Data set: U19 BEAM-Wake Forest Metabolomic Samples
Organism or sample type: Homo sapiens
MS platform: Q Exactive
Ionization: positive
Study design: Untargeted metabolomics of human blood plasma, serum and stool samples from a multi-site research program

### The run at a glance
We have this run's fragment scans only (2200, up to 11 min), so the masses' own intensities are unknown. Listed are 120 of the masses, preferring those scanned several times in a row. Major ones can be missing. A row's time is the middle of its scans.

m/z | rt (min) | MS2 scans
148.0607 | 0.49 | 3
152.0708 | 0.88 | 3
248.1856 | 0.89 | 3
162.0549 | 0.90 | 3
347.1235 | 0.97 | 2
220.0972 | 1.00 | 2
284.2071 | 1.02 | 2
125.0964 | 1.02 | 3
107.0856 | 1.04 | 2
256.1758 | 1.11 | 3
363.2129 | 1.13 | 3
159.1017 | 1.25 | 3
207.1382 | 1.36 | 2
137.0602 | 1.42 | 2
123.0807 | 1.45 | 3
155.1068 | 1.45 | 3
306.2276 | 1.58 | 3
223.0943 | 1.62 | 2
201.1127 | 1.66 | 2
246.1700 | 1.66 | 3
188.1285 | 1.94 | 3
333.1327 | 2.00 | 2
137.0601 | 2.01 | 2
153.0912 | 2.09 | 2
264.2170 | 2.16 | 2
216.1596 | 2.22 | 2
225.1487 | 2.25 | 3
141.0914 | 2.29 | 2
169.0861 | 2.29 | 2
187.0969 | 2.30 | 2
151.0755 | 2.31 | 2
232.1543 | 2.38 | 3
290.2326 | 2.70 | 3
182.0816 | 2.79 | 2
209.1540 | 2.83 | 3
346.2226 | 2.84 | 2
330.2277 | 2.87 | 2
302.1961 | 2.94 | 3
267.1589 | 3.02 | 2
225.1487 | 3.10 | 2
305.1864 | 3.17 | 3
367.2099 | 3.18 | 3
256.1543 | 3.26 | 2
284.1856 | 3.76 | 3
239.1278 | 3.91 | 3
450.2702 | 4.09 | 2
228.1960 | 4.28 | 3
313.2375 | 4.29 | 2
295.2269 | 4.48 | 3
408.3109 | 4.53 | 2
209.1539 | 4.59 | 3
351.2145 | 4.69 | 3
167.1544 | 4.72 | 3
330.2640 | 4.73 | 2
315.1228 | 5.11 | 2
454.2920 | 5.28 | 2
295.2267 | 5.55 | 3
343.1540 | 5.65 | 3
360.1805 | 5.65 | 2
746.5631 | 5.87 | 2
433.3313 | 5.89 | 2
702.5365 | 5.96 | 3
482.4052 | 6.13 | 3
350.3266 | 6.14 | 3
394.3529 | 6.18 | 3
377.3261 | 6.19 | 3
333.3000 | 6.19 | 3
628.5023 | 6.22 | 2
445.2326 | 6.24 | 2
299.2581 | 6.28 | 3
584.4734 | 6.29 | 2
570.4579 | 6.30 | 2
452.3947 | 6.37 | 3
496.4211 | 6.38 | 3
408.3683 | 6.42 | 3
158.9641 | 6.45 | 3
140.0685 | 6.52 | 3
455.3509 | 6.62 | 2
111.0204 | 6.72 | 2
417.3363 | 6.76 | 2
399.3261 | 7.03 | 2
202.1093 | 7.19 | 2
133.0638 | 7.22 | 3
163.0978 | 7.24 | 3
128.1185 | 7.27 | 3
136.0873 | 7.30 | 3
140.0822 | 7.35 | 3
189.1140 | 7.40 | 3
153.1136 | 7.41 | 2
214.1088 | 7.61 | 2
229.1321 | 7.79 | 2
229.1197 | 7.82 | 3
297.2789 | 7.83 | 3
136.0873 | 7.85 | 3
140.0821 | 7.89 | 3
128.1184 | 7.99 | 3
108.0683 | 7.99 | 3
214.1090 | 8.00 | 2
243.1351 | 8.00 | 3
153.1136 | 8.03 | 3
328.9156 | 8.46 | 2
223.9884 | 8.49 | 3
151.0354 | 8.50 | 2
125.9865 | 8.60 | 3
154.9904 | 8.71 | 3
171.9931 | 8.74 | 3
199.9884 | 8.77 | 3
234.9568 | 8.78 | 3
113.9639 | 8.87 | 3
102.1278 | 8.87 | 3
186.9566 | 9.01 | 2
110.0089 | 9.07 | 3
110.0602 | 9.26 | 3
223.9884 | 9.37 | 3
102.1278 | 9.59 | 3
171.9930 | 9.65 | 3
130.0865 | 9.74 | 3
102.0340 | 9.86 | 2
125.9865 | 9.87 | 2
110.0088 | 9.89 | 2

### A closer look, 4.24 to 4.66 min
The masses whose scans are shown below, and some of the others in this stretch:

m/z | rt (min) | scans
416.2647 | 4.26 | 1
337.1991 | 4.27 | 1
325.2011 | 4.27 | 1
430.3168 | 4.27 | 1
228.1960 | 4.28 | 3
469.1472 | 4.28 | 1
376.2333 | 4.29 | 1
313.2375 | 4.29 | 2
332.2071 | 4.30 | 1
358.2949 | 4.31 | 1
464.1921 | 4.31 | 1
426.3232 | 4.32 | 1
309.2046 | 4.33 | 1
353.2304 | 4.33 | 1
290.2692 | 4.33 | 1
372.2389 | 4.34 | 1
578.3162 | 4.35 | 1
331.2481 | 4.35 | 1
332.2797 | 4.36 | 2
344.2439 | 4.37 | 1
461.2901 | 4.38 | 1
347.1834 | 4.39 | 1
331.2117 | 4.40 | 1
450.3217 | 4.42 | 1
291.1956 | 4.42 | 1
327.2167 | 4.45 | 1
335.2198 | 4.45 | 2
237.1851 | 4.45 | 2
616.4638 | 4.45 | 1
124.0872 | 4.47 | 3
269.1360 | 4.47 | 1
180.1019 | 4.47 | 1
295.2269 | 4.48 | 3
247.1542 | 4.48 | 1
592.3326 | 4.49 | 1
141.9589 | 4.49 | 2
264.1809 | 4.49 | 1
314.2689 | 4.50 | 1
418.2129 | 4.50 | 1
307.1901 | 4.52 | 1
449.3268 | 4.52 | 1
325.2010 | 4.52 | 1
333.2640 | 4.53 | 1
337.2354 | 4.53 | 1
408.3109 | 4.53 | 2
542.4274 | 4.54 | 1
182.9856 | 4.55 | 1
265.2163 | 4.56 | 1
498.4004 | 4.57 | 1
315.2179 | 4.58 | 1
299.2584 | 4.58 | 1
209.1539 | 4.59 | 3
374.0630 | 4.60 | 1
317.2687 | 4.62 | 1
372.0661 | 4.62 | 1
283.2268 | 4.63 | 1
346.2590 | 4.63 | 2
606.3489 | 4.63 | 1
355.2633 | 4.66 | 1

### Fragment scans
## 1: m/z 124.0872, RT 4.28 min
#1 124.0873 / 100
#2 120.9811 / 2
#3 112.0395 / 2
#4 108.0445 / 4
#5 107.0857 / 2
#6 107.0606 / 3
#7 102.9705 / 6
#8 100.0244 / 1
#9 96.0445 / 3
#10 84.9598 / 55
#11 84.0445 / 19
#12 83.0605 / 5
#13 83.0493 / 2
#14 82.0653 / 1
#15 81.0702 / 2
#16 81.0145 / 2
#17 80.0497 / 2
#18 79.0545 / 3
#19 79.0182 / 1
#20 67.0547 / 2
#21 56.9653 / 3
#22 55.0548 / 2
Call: Tentative composition C6H10N3+. The call may need more than this one scan.

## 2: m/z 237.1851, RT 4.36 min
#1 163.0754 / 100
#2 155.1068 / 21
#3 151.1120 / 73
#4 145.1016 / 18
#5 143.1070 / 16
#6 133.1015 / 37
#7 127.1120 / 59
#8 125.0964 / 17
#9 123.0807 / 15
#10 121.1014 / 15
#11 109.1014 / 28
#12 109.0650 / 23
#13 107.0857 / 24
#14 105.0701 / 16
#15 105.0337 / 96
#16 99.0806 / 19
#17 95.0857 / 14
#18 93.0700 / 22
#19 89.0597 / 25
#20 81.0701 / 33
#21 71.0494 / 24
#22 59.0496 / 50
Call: Ion C15H25O2+, likely [M+H]+ of C15H24O2; structure open.
Peak assignments:
59.0496 = C3H7O+
71.0494 = C4H7O+
81.0701 = C6H9+
93.0700 = C7H9+
95.0857 = C7H11+
99.0806 = C6H11O+
105.0337 = C7H5O+
105.0701 = C8H9+
107.0857 = C8H11+
109.0650 = C7H9O+
109.1014 = C8H13+
121.1014 = C9H13+
123.0807 = C8H11O+
125.0964 = C8H13O+
127.1120 = C8H15O+
133.1015 = C10H13+
143.1070 = C8H15O2+
151.1120 = C10H15O+
155.1068 = C9H15O2+

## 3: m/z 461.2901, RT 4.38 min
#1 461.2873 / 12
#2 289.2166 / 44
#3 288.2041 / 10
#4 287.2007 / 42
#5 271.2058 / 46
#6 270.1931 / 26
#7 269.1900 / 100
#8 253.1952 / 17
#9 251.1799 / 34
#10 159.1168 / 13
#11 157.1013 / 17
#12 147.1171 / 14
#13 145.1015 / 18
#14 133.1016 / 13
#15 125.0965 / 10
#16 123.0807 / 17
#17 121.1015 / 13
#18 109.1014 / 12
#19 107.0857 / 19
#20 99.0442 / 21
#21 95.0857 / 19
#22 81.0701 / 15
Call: Tentative composition C27H41O6+. Class: Steroids and steroid derivatives.
Peak assignments:
81.0701 = C6H9+
95.0857 = C7H11+
99.0442 = C5H7O2+
107.0857 = C8H11+
109.1014 = C8H13+
121.1015 = C9H13+
123.0807 = C8H11O+
125.0965 = C8H13O+
133.1016 = C10H13+
145.1015 = C11H13+
147.1171 = C11H15+
157.1013 = C12H13+
159.1168 = C12H15+
251.1799 = C19H23+
253.1952 = C19H25+
269.1900 = C19H25O+
271.2058 = C19H27O+
287.2007 = C19H27O2+
289.2166 = C19H29O2+
461.2873 = C27H41O6+ (precursor)

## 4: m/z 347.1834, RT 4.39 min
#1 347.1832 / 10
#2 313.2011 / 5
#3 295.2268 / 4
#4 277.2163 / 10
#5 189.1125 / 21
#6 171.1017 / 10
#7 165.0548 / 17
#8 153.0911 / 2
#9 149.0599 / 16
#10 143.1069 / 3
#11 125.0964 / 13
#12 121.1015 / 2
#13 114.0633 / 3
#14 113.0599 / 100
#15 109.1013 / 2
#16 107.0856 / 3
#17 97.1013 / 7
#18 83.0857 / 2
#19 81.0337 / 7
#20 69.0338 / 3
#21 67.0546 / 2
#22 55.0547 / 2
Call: Tentative composition C18H28NaO5+. This ion alone may not settle the call.
Peak assignments:
81.0337 = C5H5O+
97.1013 = C7H13+
113.0599 = C6H9O2+
125.0964 = C8H13O+
149.0599 = C9H9O2+
165.0548 = C9H9O3+
171.1017 = C9H15O3+
189.1125 = C9H17O4+
347.1832 = C18H28NaO5+ (precursor)

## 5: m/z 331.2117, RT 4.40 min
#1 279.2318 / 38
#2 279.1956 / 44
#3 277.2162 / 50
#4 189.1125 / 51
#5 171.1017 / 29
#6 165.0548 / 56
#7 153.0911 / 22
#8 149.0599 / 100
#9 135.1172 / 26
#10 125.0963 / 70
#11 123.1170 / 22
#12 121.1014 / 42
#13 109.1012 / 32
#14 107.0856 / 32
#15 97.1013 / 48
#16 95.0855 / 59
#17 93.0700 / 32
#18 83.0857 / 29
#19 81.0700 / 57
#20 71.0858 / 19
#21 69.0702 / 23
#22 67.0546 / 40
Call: Ion C17H31O6+, likely [M+H]+ of C17H30O6; structure open.
Peak assignments:
67.0546 = C5H7+
69.0702 = C5H9+
71.0858 = C5H11+
81.0700 = C6H9+
83.0857 = C6H11+
93.0700 = C7H9+
95.0855 = C7H11+
97.1013 = C7H13+
107.0856 = C8H11+
109.1012 = C8H13+
121.1014 = C9H13+
123.1170 = C9H15+
125.0963 = C8H13O+
135.1172 = C10H15+
149.0599 = C9H9O2+
153.0911 = C9H13O2+
165.0548 = C9H9O3+
171.1017 = C9H15O3+
189.1125 = C9H17O4+

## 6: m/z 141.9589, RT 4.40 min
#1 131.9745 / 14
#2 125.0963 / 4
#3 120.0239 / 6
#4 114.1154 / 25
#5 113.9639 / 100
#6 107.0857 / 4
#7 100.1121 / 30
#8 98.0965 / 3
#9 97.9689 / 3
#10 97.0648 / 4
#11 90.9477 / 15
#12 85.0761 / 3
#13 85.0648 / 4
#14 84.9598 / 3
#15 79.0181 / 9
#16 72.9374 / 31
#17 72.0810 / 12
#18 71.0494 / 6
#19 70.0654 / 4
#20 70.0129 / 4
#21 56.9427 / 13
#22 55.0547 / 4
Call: Reads as iron adduct ion (FeC3H4NO2+).

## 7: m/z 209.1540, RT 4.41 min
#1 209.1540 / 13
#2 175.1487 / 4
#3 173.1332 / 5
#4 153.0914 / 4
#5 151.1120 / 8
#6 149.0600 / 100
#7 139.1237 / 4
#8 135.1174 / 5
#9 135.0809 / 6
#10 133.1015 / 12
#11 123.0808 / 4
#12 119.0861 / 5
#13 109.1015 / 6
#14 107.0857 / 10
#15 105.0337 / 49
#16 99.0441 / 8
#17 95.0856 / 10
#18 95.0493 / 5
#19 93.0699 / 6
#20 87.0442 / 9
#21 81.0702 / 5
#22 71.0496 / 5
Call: Ion C13H21O2+, likely [M+H]+ of C13H20O2; structure open. Much of the strong signal is not assigned to this ion.

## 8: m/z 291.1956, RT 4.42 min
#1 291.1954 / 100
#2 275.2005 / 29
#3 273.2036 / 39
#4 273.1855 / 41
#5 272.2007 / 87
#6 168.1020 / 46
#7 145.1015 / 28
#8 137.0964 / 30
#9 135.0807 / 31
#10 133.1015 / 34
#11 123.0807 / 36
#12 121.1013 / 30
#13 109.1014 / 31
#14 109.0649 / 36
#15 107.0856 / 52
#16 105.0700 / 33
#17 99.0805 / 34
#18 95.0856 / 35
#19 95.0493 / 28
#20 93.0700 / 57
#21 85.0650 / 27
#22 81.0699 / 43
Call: Composition C18H27O3+; not identified further.
Peak assignments:
81.0699 = C6H9+
85.0650 = C5H9O+
93.0700 = C7H9+
95.0493 = C6H7O+
95.0856 = C7H11+
99.0805 = C6H11O+
105.0700 = C8H9+
107.0856 = C8H11+
109.0649 = C7H9O+
109.1014 = C8H13+
121.1013 = C9H13+
123.0807 = C8H11O+
133.1015 = C10H13+
135.0807 = C9H11O+
137.0964 = C9H13O+
145.1015 = C11H13+
273.1855 = C18H25O2+
291.1954 = C18H27O3+ (precursor)

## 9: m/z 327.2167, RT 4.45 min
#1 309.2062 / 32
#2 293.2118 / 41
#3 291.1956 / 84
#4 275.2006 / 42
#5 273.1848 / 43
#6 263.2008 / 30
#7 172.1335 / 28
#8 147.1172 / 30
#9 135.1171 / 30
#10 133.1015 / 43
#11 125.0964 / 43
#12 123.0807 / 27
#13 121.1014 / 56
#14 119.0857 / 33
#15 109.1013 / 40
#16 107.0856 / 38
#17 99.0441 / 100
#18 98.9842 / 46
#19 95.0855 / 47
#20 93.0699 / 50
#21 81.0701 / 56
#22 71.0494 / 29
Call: Ion C18H31O5+, likely [M+H]+ of C18H30O5; structure open.
Peak assignments:
71.0494 = C4H7O+
81.0701 = C6H9+
93.0699 = C7H9+
95.0855 = C7H11+
99.0441 = C5H7O2+
107.0856 = C8H11+
109.1013 = C8H13+
119.0857 = C9H11+
121.1014 = C9H13+
123.0807 = C8H11O+
125.0964 = C8H13O+
133.1015 = C10H13+
135.1171 = C10H15+
147.1172 = C11H15+
263.2008 = C17H27O2+
273.1848 = C18H25O2+
291.1956 = C18H27O3+
309.2062 = C18H29O4+

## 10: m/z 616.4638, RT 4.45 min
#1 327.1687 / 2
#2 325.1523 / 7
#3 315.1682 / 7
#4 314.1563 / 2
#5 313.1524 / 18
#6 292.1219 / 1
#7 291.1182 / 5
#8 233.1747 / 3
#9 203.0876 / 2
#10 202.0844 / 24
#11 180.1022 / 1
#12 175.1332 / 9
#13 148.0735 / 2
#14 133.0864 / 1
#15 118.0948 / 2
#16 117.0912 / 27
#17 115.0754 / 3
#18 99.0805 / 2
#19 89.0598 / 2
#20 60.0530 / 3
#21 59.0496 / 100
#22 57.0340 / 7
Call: [M+NH4]+ of C30H62O11; best candidate, uncertain: PPG (10), CC(O)COC(C)COC(C)COC(C)COC(C)COC(C)COC(C)COC(C)COC(C)COC(C)CO. Class: Organooxygen compounds.
Peak assignments:
57.0340 = C3H5O+
59.0496 = C3H7O+
117.0912 = C6H13O2+
175.1332 = C9H19O3+
Candidates for C30H62O11 [M+NH4]+, with the chance of each:
PPG (10), CC(O)COC(C)COC(C)COC(C)COC(C)COC(C)COC(C)COC(C)COC(C)COC(C)CO (0.65)
CC(O)COC(C)COC(C)COC(C)COC(C)COCC(C)OCC(C)OCC(C)OCC(C)OCC(C)O (0.09)
other (0.26)

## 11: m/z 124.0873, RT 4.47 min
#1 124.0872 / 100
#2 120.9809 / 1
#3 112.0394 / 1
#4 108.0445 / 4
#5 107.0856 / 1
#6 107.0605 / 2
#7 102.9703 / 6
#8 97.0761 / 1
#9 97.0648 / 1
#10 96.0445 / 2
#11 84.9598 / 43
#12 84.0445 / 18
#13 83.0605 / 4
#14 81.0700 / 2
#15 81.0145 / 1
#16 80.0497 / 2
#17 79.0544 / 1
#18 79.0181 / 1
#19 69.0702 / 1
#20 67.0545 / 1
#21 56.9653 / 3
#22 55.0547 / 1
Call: Tentative composition C6H10N3+. The call may need more than this one scan.

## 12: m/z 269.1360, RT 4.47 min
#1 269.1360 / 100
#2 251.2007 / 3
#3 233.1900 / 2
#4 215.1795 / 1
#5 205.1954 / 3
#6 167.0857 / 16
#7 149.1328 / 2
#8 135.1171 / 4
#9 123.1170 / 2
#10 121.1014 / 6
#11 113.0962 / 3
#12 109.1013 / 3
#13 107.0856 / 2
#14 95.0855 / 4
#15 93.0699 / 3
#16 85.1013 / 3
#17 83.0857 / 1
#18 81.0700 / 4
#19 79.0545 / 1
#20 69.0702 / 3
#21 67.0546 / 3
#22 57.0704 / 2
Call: Composition C12H22NaO5+; not identified further. This ion alone may not settle the call.
Peak assignments:
57.0704 = C4H9+
67.0546 = C5H7+
69.0702 = C5H9+
79.0545 = C6H7+
81.0700 = C6H9+
83.0857 = C6H11+
85.1013 = C6H13+
93.0699 = C7H9+
95.0855 = C7H11+
107.0856 = C8H11+
109.1013 = C8H13+
113.0962 = C7H13O+
121.1014 = C9H13+
123.1170 = C9H15+
135.1171 = C10H15+
149.1328 = C11H17+
269.1360 = C12H22NaO5+ (precursor)

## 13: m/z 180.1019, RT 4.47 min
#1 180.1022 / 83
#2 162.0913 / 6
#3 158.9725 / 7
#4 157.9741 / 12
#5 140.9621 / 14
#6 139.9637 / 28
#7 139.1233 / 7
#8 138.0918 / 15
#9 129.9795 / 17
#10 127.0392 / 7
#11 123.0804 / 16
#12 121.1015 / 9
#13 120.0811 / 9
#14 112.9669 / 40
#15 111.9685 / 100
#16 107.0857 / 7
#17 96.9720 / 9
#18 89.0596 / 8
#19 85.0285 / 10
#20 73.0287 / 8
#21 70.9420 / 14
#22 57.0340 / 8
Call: Tentative composition C10H14NO2+. Much of the strong signal is not assigned to this ion.

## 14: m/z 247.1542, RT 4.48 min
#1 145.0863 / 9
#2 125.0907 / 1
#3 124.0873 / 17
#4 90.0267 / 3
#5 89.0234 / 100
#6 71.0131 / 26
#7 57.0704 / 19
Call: [M+H]+ of C12H22O5; best candidate, uncertain: dibutyl (s)-malate, CCCCOC(=O)CC(O)C(=O)OCCCC. Class: Hydroxy acids and derivatives.
Peak assignments:
57.0704 = C4H9+
71.0131 = C3H3O2+
89.0234 = C3H5O3+
145.0863 = C7H13O3+
Candidates for C12H22O5 [M+H]+, with the chance of each:
dibutyl (s)-malate, CCCCOC(=O)CC(O)C(=O)OCCCC (0.67)
other (0.33)

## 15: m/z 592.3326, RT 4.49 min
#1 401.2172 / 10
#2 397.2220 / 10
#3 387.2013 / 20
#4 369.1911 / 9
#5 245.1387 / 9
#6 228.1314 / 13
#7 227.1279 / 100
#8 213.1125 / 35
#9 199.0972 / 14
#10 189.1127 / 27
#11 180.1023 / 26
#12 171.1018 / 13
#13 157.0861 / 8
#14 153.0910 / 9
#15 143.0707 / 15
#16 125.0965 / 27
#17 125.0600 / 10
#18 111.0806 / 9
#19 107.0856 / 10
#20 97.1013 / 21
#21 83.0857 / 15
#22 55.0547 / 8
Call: Composition C28H50NO12+; not identified further. Class: Glycerolipids.
Peak assignments:
55.0547 = C4H7+
83.0857 = C6H11+
97.1013 = C7H13+
107.0856 = C8H11+
111.0806 = C7H11O+
125.0600 = C7H9O2+
125.0965 = C8H13O+
143.0707 = C7H11O3+
153.0910 = C9H13O2+
157.0861 = C8H13O3+
171.1018 = C9H15O3+
180.1023 = C10H14NO2+
189.1127 = C9H17O4+
199.0972 = C10H15O4+
213.1125 = C11H17O4+
227.1279 = C12H19O4+
245.1387 = C12H21O5+
369.1911 = C19H29O7+
387.2013 = C19H31O8+
397.2220 = C21H33O7+
401.2172 = C20H33O8+

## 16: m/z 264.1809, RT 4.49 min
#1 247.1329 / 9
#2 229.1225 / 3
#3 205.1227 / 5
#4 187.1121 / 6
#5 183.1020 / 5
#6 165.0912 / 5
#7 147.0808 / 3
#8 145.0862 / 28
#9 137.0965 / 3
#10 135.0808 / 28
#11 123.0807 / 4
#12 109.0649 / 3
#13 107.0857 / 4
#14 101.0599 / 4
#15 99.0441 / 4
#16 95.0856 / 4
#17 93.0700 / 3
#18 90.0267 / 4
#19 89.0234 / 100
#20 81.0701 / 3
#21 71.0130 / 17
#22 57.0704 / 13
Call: Appears at about the same time as scan 14, and the two masses fit one molecule, C12H22O5, as [M+H]+ there and [M+NH4]+ here. [M+NH4]+ of C12H22O5; best candidate, uncertain: dibutyl (s)-malate, CCCCOC(=O)CC(O)C(=O)OCCCC.
Peak assignments:
57.0704 = C4H9+
71.0130 = C3H3O2+
89.0234 = C3H5O3+
95.0856 = C7H11+
101.0599 = C5H9O2+
107.0857 = C8H11+
135.0808 = C9H11O+
145.0862 = C7H13O3+
165.0912 = C10H13O2+
183.1020 = C10H15O3+
Candidates for C12H22O5 [M+NH4]+, with the chance of each:
dibutyl (s)-malate, CCCCOC(=O)CC(O)C(=O)OCCCC (0.69)
other (0.31)

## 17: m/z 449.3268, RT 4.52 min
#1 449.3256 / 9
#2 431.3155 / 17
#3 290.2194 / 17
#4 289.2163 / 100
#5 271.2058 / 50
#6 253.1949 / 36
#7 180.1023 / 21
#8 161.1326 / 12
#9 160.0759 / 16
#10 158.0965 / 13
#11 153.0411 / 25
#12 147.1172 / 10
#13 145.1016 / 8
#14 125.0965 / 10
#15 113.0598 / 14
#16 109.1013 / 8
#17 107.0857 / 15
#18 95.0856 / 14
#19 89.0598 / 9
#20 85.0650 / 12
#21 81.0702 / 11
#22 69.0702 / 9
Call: Ion C27H45O5+, likely [M+H]+ of C27H44O5; structure open.
Peak assignments:
69.0702 = C5H9+
81.0702 = C6H9+
85.0650 = C5H9O+
95.0856 = C7H11+
107.0857 = C8H11+
109.1013 = C8H13+
113.0598 = C6H9O2+
125.0965 = C8H13O+
145.1016 = C11H13+
147.1172 = C11H15+
161.1326 = C12H17+
271.2058 = C19H27O+
289.2163 = C19H29O2+
431.3155 = C27H43O4+
449.3256 = C27H45O5+ (precursor)

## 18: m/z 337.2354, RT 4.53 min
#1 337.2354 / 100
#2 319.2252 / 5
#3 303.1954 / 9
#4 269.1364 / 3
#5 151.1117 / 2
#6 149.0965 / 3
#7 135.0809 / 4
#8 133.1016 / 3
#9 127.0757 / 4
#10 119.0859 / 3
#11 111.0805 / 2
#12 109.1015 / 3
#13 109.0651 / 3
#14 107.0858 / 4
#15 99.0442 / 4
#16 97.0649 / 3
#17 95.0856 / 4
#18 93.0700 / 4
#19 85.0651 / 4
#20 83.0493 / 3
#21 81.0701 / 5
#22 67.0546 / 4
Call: Ion C18H34NaO4+, likely [M+Na]+ of C18H34O4; structure open. This ion alone may not settle the call.
Peak assignments:
67.0546 = C5H7+
81.0701 = C6H9+
83.0493 = C5H7O+
85.0651 = C5H9O+
93.0700 = C7H9+
95.0856 = C7H11+
97.0649 = C6H9O+
99.0442 = C5H7O2+
107.0858 = C8H11+
109.0651 = C7H9O+
109.1015 = C8H13+
111.0805 = C7H11O+
119.0859 = C9H11+
127.0757 = C7H11O2+
133.1016 = C10H13+
135.0809 = C9H11O+
149.0965 = C10H13O+
151.1117 = C10H15O+
319.2252 = C18H32NaO3+
337.2354 = C18H34NaO4+ (precursor)

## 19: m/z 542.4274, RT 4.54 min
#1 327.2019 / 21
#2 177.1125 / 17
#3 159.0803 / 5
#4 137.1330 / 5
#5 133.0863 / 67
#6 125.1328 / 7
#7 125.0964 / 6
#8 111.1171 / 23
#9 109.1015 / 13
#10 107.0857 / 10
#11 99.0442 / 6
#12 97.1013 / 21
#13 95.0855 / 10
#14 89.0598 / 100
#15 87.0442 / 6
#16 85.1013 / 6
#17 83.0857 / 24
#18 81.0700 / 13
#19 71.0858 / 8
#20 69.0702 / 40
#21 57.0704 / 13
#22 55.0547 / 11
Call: Ion C27H60NO9+, likely [M+NH4]+ of C27H56O9; structure open. Class: Organooxygen compounds.
Peak assignments:
55.0547 = C4H7+
57.0704 = C4H9+
69.0702 = C5H9+
71.0858 = C5H11+
81.0700 = C6H9+
83.0857 = C6H11+
85.1013 = C6H13+
87.0442 = C4H7O2+
89.0598 = C4H9O2+
95.0855 = C7H11+
97.1013 = C7H13+
99.0442 = C5H7O2+
107.0857 = C8H11+
109.1015 = C8H13+
111.1171 = C8H15+
125.0964 = C8H13O+
125.1328 = C9H17+
133.0863 = C6H13O3+
137.1330 = C10H17+
159.0803 = C11H11O+
177.1125 = C8H17O4+
327.2019 = C14H31O8+
Candidates for C27H56O9 [M+NH4]+, with the chance of each:
CCCCCCCCCCCC(O)COCCOCCOCCOCCOCCOCCOCCO (in silico) (0.09)
CCCCCCCCCCCCOCOCCOCCOCCOCCOCCOCCOCCO (0.05)
other (0.86)

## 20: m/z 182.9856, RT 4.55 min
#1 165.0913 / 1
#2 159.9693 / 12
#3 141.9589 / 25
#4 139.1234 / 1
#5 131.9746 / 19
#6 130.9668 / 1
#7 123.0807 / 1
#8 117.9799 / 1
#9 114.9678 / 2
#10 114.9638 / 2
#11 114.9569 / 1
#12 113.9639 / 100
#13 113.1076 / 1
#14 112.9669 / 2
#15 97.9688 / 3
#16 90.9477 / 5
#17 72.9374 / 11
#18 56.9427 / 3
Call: Reads as inorganic or metal-containing ion.

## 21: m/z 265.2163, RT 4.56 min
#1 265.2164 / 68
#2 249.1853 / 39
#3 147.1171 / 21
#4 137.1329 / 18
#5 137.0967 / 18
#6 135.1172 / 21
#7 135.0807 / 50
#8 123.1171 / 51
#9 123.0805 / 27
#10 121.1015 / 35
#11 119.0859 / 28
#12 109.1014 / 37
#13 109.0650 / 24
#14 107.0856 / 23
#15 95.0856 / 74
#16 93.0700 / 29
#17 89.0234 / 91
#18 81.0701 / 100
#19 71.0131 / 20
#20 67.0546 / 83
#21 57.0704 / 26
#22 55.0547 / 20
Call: Composition C17H29O2+; not identified further.
Peak assignments:
55.0547 = C4H7+
57.0704 = C4H9+
67.0546 = C5H7+
71.0131 = C3H3O2+
81.0701 = C6H9+
93.0700 = C7H9+
95.0856 = C7H11+
107.0856 = C8H11+
109.0650 = C7H9O+
109.1014 = C8H13+
119.0859 = C9H11+
121.1015 = C9H13+
123.0805 = C8H11O+
123.1171 = C9H15+
135.0807 = C9H11O+
135.1172 = C10H15+
137.0967 = C9H13O+
137.1329 = C10H17+
147.1171 = C11H15+
249.1853 = C16H25O2+
265.2164 = C17H29O2+ (precursor)

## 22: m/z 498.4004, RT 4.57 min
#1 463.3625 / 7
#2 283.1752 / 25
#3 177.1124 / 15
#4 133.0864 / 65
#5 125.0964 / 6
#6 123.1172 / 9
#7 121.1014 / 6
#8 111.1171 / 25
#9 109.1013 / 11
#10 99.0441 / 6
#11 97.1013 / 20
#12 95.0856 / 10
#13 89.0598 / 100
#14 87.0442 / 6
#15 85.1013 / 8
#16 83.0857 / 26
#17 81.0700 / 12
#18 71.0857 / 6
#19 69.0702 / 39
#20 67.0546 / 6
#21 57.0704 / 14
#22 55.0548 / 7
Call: Ion C25H56NO8+, likely [M+NH4]+ of C25H52O8; structure open.
Peak assignments:
55.0548 = C4H7+
57.0704 = C4H9+
67.0546 = C5H7+
69.0702 = C5H9+
71.0857 = C5H11+
81.0700 = C6H9+
83.0857 = C6H11+
85.1013 = C6H13+
87.0442 = C4H7O2+
89.0598 = C4H9O2+
95.0856 = C7H11+
97.1013 = C7H13+
99.0441 = C5H7O2+
109.1013 = C8H13+
111.1171 = C8H15+
121.1014 = C9H13+
123.1172 = C9H15+
125.0964 = C8H13O+
133.0864 = C6H13O3+
177.1124 = C8H17O4+
283.1752 = C12H27O7+
463.3625 = C25H51O7+
Candidates for C25H52O8 [M+NH4]+, with the chance of each:
CCCCCCCCCCCC(O)COCCOCCOCCOCCOCCOCCO (in silico) (0.10)
CCCCCCCCCCCOCCOCCOCCOCCOCCOCCOCCO (0.04)
other (0.86)

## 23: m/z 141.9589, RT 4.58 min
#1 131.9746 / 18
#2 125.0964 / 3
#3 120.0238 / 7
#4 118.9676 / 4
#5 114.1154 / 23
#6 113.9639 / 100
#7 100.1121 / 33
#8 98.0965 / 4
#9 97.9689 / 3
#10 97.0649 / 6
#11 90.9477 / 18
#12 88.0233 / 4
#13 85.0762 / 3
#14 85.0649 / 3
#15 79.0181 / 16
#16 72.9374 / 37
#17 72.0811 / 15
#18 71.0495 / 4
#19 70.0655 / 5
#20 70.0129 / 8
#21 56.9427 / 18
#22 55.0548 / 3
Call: Reads as iron adduct ion (FeC3H4NO2+).

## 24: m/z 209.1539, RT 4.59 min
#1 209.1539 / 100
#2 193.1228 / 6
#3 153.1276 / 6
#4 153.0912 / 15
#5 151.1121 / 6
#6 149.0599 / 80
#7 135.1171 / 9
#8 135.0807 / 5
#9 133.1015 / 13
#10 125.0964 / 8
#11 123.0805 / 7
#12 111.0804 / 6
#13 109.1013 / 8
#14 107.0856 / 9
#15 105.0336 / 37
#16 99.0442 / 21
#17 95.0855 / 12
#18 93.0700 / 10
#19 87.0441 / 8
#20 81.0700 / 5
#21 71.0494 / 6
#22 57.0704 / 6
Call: Ion C13H21O2+, likely [M+H]+ of C13H20O2; structure open.
Peak assignments:
57.0704 = C4H9+
71.0494 = C4H7O+
81.0700 = C6H9+
87.0441 = C4H7O2+
93.0700 = C7H9+
95.0855 = C7H11+
99.0442 = C5H7O2+
105.0336 = C7H5O+
107.0856 = C8H11+
109.1013 = C8H13+
111.0804 = C7H11O+
123.0805 = C8H11O+
125.0964 = C8H13O+
133.1015 = C10H13+
135.0807 = C9H11O+
135.1171 = C10H15+
151.1121 = C10H15O+
153.0912 = C9H13O2+
153.1276 = C10H17O+
193.1228 = C12H17O2+
209.1539 = C13H21O2+ (precursor)

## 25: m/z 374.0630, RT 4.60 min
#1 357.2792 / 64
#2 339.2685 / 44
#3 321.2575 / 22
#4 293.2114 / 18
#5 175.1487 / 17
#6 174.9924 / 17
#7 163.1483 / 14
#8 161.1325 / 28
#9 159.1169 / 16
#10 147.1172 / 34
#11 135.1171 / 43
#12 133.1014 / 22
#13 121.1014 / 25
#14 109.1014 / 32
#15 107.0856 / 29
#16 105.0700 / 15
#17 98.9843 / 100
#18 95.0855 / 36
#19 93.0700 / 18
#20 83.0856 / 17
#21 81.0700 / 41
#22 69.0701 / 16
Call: Low-mass fragments fit 163.1483 C12H19+, 161.1325 C12H17+, 159.1169 C12H15+, 147.1172 C11H15+, 135.1171 C10H15+, 133.1014 C10H13+, 121.1014 C9H13+, 109.1014 C8H13+, 107.0856 C8H11+, 105.0700 C8H9+, 95.0855 C7H11+, 93.0700 C7H9+, 83.0856 C6H11+, 81.0700 C6H9+, 69.0701 C5H9+.

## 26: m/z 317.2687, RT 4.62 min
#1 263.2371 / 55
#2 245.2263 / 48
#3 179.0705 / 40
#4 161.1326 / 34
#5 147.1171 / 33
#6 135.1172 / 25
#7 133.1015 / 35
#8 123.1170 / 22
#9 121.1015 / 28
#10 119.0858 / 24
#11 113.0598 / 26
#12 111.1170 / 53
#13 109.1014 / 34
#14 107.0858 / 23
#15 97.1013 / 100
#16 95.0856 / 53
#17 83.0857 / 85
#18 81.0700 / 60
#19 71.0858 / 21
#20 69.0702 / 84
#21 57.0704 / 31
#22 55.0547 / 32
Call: Ion C18H37O4+, likely [M+H]+ of C18H36O4; structure open. Class: Fatty Acyls.
Peak assignments:
55.0547 = C4H7+
57.0704 = C4H9+
69.0702 = C5H9+
71.0858 = C5H11+
81.0700 = C6H9+
83.0857 = C6H11+
95.0856 = C7H11+
97.1013 = C7H13+
107.0858 = C8H11+
109.1014 = C8H13+
111.1170 = C8H15+
113.0598 = C6H9O2+
119.0858 = C9H11+
121.1015 = C9H13+
123.1170 = C9H15+
133.1015 = C10H13+
135.1172 = C10H15+
147.1171 = C11H15+
161.1326 = C12H17+
245.2263 = C18H29+
263.2371 = C18H31O+

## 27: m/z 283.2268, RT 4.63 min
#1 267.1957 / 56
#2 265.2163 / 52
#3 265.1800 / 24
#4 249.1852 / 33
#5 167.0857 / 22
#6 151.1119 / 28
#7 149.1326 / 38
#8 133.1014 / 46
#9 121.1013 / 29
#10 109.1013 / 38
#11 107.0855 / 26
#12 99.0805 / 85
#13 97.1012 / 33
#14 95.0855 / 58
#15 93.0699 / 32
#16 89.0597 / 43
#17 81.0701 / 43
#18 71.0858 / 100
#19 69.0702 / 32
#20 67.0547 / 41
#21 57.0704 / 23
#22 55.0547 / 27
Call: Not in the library, but it fragments like FA 18:2;O offset by -14.0157 = -CH2. 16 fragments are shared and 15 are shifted. Ion C17H31O3+, neutral C17H30O3. The scaffold is a hypothesis.
Peak assignments:
55.0547 = C4H7+
57.0704 = C4H9+
67.0547 = C5H7+
69.0702 = C5H9+
71.0858 = C5H11+
81.0701 = C6H9+
93.0699 = C7H9+
95.0855 = C7H11+
97.1012 = C7H13+
99.0805 = C6H11O+
107.0855 = C8H11+
109.1013 = C8H13+
121.1013 = C9H13+
133.1014 = C10H13+
149.1326 = C11H17+
151.1119 = C10H15O+
265.2163 = C17H29O2+

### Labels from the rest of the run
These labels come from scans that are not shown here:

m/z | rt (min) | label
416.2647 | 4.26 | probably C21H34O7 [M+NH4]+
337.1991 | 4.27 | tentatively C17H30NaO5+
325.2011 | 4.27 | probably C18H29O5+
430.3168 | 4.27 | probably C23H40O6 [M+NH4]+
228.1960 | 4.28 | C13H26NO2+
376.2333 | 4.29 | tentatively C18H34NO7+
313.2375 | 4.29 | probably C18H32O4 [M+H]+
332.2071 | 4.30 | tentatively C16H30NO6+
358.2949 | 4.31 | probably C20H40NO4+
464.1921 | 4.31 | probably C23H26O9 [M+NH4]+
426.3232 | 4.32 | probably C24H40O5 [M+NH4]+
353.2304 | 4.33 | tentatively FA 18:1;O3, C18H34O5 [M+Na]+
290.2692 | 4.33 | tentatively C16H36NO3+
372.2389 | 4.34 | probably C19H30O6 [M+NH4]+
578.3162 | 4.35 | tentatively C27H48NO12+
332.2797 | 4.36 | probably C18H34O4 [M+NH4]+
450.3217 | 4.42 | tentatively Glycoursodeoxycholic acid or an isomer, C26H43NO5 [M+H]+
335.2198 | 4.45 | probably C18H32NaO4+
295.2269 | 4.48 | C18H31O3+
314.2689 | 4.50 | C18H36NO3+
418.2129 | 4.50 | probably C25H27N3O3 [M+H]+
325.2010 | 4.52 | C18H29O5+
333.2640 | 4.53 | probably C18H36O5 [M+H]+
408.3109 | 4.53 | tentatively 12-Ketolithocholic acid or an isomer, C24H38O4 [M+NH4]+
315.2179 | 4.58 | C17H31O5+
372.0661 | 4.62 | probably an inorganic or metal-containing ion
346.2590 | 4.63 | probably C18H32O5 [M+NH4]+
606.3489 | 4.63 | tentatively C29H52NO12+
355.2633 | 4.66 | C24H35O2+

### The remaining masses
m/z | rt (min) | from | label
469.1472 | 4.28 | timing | probably [M+Na]+ of the molecule that gives 464.1921 (C23H26O9)
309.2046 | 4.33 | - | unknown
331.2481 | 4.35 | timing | probably [M+H]+ of the molecule that gives 353.2304 (tentatively FA 18:1;O3)
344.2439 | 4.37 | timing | probably [M+NH4]+ of the molecule that gives 327.2167 (C18H30O5)
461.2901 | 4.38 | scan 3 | tentatively C27H41O6+
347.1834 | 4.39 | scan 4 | tentatively C18H28NaO5+
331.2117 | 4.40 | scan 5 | probably C17H30O6 [M+H]+
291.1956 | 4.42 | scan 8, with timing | probably [M+H-2H2O]+ of the molecule that gives 327.2167 (C18H30O5)
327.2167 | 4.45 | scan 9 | probably C18H30O5 [M+H]+
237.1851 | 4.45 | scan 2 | probably C15H24O2 [M+H]+
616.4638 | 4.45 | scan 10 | tentatively PPG (10), C30H62O11 [M+NH4]+, usually a lab contaminant
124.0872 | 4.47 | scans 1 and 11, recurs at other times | tentatively C6H10N3+ (perhaps background, or a peak's tail)
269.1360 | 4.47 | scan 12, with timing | probably [M+Na]+ of the molecule that gives 247.1542 (tentatively dibutyl (s)-malate), usually a lab contaminant
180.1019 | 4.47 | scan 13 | tentatively C10H14NO2+ (the spectrum may be mixed)
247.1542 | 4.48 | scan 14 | tentatively dibutyl (s)-malate, C12H22O5 [M+H]+, usually a lab contaminant
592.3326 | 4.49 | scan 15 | C28H50NO12+
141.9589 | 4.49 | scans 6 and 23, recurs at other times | probably an iron adduct ion (perhaps background, or a peak's tail)
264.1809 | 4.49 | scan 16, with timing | probably [M+NH4]+ of the molecule that gives 247.1542 (tentatively dibutyl (s)-malate), usually a lab contaminant
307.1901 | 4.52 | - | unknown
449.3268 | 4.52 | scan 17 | probably C27H44O5 [M+H]+
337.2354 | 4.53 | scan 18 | probably C18H34O4 [M+Na]+
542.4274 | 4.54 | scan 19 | probably C27H56O9 [M+NH4]+
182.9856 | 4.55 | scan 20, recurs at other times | probably an inorganic or metal-containing ion (perhaps background, or a peak's tail)
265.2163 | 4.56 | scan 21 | C17H29O2+
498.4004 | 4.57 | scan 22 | probably C25H52O8 [M+NH4]+
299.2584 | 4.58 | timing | probably [M+H-H2O]+ of the molecule that gives 317.2687 (C18H36O4)
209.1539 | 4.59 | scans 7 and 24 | probably C13H20O2 [M+H]+ (the spectrum may be mixed)
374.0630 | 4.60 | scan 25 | unknown
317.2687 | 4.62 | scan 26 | probably C18H36O4 [M+H]+
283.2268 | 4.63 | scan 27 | C17H31O3+

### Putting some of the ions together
- At 4.31 min, 2 masses probably come from one molecule, C23H26O9: 464.1921 [M+NH4]+ and 469.1472 [M+Na]+.
- At 4.33 min, 2 masses probably come from one molecule, tentatively FA 18:1;O3 (C18H34O5): 353.2304 [M+Na]+ and 331.2481 [M+H]+.
- At 4.45 min, 3 masses probably come from one molecule, C18H30O5: 327.2167 [M+H]+, 344.2439 [M+NH4]+ and 291.1956 [M+H-2H2O]+.
- At 4.48 min, 3 masses probably come from one molecule, tentatively dibutyl (s)-malate (C12H22O5), usually a lab contaminant: 247.1542 [M+H]+, 269.1360 [M+Na]+ and 264.1809 [M+NH4]+.
- At 4.62 min, 2 masses probably come from one molecule, C18H36O4: 317.2687 [M+H]+ and 299.2584 [M+H-H2O]+.